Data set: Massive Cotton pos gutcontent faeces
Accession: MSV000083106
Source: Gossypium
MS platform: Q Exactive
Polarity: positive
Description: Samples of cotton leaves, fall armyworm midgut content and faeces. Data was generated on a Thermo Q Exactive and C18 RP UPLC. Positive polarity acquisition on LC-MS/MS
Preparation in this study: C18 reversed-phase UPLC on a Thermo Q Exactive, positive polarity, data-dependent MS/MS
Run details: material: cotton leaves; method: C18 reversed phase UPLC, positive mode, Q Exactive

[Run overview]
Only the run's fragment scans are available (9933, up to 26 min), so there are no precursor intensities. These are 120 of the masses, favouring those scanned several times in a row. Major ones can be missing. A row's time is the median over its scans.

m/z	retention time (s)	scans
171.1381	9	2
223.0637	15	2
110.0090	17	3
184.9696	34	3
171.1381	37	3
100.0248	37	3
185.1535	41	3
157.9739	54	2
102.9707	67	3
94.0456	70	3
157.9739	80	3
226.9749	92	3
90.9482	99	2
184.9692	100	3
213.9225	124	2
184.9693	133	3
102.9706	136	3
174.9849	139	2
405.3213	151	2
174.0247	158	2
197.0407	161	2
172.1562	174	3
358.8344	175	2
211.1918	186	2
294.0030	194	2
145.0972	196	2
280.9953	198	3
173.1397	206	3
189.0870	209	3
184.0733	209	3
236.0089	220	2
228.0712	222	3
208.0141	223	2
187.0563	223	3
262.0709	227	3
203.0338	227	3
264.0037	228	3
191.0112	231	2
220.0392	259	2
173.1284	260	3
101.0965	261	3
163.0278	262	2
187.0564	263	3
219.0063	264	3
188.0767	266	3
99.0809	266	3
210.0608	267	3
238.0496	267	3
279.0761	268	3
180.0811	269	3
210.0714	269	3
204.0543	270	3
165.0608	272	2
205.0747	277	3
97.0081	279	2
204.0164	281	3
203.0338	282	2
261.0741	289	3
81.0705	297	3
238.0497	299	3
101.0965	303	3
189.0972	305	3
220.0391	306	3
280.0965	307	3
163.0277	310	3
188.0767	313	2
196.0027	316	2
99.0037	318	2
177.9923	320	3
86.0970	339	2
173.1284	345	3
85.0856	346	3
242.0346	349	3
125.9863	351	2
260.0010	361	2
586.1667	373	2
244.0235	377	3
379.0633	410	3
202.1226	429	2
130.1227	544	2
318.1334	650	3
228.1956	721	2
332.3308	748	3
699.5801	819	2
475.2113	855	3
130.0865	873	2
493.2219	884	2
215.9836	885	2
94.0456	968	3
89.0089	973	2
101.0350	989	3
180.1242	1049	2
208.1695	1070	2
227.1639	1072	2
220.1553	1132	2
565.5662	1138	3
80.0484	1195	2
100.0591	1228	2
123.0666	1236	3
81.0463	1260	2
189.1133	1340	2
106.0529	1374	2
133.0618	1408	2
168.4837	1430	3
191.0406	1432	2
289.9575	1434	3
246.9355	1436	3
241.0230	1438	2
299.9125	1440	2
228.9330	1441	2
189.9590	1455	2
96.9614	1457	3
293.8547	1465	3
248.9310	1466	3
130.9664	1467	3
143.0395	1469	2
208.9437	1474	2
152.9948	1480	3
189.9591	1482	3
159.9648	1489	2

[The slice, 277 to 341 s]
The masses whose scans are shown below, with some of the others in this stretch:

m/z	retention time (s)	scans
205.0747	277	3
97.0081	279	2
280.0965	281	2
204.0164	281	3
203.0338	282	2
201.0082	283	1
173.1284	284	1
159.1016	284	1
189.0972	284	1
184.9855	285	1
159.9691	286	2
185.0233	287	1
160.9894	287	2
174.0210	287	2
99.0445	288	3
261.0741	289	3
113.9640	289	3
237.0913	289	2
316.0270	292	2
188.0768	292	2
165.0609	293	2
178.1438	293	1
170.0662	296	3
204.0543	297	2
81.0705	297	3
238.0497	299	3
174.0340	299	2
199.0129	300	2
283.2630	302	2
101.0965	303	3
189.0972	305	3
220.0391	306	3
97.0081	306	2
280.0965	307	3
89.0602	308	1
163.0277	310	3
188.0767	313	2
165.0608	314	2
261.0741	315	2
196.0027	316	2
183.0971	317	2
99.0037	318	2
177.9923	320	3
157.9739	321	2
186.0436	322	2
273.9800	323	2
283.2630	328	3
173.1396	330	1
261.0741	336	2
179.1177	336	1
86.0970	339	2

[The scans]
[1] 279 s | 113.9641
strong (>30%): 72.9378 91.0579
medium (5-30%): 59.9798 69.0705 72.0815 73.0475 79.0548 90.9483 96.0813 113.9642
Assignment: Reads as iron adduct ion (FeC2H4NO+).

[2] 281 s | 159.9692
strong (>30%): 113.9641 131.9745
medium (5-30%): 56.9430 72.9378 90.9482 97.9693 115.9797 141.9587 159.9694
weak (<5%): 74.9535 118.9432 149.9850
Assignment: Likely inorganic or metal-containing ion.

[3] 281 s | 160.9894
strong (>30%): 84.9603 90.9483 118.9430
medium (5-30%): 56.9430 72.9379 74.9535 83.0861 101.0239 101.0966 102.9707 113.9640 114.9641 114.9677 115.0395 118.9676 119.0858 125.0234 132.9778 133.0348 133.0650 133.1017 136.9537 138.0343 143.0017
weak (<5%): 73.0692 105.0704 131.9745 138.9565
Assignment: Likely inorganic or metal-containing ion.

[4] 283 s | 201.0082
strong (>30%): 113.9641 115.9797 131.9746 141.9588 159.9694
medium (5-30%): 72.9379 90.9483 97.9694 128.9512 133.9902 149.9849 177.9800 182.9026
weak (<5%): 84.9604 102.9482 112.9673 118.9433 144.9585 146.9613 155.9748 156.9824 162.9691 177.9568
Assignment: Likely inorganic or metal-containing ion.

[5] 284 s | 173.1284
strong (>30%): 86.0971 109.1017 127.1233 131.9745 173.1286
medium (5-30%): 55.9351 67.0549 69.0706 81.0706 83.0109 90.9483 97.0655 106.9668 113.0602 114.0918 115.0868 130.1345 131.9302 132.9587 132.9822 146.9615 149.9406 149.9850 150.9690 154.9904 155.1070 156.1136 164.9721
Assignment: Ion C8H17N2O2+, likely [M+H]+ of C8H16N2O2; structure open.

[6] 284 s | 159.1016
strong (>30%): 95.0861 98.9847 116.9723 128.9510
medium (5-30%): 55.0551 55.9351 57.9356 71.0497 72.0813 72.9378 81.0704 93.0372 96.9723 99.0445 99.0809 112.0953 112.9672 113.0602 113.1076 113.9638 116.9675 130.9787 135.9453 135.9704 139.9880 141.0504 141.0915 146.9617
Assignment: Ion C8H15O3+, likely [M+H]+ of C8H14O3; structure open. Much of the strong signal is not assigned to this ion.

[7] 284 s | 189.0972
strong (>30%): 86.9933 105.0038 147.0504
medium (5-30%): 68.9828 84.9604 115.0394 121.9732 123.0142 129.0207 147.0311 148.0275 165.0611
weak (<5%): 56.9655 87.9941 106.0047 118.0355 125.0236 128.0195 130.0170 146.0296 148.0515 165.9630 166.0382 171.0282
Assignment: Losses from the precursor: C3H6 to 147.0504. No confident formula. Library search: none.

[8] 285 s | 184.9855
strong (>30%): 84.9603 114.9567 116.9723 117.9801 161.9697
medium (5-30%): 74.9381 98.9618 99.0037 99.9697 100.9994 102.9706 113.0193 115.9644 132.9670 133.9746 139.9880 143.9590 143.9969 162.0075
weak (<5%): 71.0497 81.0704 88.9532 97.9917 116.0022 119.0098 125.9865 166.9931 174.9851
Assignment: Likely inorganic or metal-containing ion.

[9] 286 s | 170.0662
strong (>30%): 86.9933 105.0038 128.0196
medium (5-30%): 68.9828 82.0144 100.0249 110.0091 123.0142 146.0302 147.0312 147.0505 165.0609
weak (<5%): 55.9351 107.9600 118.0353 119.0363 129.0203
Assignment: Reads as magnesium adduct ion (MgC6H12NO3+).

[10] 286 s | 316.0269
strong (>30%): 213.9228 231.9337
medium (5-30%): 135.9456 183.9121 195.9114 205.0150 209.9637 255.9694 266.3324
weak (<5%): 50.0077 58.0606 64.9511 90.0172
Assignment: Likely inorganic or metal-containing ion.

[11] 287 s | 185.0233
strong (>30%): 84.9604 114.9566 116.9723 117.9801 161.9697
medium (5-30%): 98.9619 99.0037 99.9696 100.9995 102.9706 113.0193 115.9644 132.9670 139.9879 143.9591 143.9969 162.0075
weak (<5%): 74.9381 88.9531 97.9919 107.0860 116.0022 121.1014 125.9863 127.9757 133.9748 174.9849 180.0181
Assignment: Likely inorganic or metal-containing ion.

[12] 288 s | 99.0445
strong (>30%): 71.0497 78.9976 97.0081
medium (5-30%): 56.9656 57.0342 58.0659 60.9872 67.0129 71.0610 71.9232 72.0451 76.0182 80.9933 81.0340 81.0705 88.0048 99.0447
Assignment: Tentative composition C5H7O2+. May be an in-source fragment.

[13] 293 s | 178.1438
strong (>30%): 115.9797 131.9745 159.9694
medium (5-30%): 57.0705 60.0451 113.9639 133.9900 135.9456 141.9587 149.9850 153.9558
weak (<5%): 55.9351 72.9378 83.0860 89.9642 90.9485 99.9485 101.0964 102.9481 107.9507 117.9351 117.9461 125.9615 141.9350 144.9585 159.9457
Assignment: By mass alone: 60.0451 C2H6NO+, 57.0705 C4H9+. No confident formula. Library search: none.

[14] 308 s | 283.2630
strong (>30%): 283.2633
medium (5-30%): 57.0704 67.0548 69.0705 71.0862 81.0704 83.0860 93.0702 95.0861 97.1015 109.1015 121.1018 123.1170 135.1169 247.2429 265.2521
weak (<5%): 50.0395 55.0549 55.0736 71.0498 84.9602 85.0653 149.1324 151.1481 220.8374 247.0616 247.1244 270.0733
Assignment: Ion C18H35O2+, likely [M+H]+ of C18H34O2; structure open.
Assigned peaks: 283.2633 precursor; 247.2429 C18H31+ loss of 2 H2O; 151.1481 C11H19+; 149.1324 C11H17+; 135.1169 C10H15+; 123.1170 C9H15+; 121.1018 C9H13+; 109.1015 C8H13+; 97.1015 C7H13+; 95.0861 C7H11+; 93.0702 C7H9+; 85.0653 C5H9O+; 83.0860 C6H11+; 81.0704 C6H9+; 71.0862 C5H11+; 71.0498 C4H7O+; 69.0705 C5H9+; 67.0548 C5H7+; 57.0704 C4H9+; 55.0549 C4H7+

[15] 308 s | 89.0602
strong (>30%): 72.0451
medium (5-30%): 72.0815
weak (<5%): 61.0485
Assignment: Tentative composition C4H9O2+. Much of the strong signal is not assigned to this ion.

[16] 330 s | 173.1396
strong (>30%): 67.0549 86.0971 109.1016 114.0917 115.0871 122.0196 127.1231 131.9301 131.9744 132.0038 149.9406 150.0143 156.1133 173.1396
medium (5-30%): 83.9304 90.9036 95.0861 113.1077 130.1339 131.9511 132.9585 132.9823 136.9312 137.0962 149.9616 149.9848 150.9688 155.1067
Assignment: Tentative composition C7H17N4O+. This spectrum alone may not be enough to confirm it.

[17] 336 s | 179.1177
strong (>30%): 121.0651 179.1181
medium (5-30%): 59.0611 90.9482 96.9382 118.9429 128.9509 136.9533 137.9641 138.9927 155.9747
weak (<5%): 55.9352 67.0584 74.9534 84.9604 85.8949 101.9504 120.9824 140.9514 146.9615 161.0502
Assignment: Composition C10H15N2O+; not identified further.
Assigned peaks: 179.1181 precursor; 121.0651 C8H9O+ loss of C2H6N2; 59.0611 C2H7N2+

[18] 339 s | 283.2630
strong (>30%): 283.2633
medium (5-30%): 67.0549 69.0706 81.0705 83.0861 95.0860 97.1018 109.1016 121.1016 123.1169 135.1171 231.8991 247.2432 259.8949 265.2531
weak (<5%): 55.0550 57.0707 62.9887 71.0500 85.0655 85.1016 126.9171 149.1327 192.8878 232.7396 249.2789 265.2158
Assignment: Ion C18H35O2+, likely [M+H]+ of C18H34O2; structure open.
Assigned peaks: 283.2633 precursor; 265.2531 C18H33O+ loss of H2O; 247.2432 C18H31+ loss of 2 H2O; 149.1327 C11H17+; 135.1171 C10H15+; 123.1169 C9H15+; 121.1016 C9H13+; 109.1016 C8H13+; 97.1018 C7H13+; 95.0860 C7H11+; 85.1016 C6H13+; 85.0655 C5H9O+; 83.0861 C6H11+; 81.0705 C6H9+; 71.0500 C4H7O+; 69.0706 C5H9+; 67.0549 C5H7+; 57.0707 C4H9+; 55.0550 C4H7+

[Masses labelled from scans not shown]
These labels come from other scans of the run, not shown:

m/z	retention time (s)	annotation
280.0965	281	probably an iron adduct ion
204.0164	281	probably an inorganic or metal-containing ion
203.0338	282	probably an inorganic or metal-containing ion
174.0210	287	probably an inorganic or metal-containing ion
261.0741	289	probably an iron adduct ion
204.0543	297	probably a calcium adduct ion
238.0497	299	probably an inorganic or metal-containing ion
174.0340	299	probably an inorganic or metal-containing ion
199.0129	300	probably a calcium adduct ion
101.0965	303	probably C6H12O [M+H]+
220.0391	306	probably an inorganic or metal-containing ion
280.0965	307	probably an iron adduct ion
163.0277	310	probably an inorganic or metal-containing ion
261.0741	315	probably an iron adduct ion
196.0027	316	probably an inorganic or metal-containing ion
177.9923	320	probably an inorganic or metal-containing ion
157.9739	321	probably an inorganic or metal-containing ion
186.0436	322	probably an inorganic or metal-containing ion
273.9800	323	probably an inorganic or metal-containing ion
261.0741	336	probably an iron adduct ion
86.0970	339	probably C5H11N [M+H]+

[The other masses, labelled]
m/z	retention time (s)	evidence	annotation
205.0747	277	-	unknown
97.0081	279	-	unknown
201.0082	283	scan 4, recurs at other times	probably an inorganic or metal-containing ion (perhaps background, or a peak's tail)
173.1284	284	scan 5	probably C8H16N2O2 [M+H]+
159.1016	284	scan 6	probably C8H14O3 [M+H]+ (the spectrum may be mixed)
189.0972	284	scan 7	unknown
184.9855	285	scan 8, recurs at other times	probably an inorganic or metal-containing ion (perhaps background, or a peak's tail)
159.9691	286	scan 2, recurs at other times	probably an inorganic or metal-containing ion (perhaps background, or a peak's tail)
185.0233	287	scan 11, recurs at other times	probably an inorganic or metal-containing ion (perhaps background, or a peak's tail)
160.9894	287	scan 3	probably an inorganic or metal-containing ion
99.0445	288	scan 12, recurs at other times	tentatively C5H7O2+ (perhaps background, or a peak's tail)
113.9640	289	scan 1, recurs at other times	probably an iron adduct ion (perhaps background, or a peak's tail)
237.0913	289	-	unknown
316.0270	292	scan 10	probably an inorganic or metal-containing ion
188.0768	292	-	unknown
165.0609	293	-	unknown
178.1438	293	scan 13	unknown
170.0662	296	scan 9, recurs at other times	probably a magnesium adduct ion (perhaps background, or a peak's tail)
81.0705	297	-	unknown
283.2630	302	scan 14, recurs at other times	probably C18H34O2 [M+H]+ (perhaps background, or a peak's tail)
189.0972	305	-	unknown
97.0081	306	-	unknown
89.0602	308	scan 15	tentatively C4H9O2+ (the spectrum may be mixed)
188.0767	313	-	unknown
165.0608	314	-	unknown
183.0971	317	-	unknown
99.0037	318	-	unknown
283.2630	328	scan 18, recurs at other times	probably C18H34O2 [M+H]+ (perhaps background, or a peak's tail)
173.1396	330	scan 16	tentatively C7H17N4O+
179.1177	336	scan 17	C10H15N2O+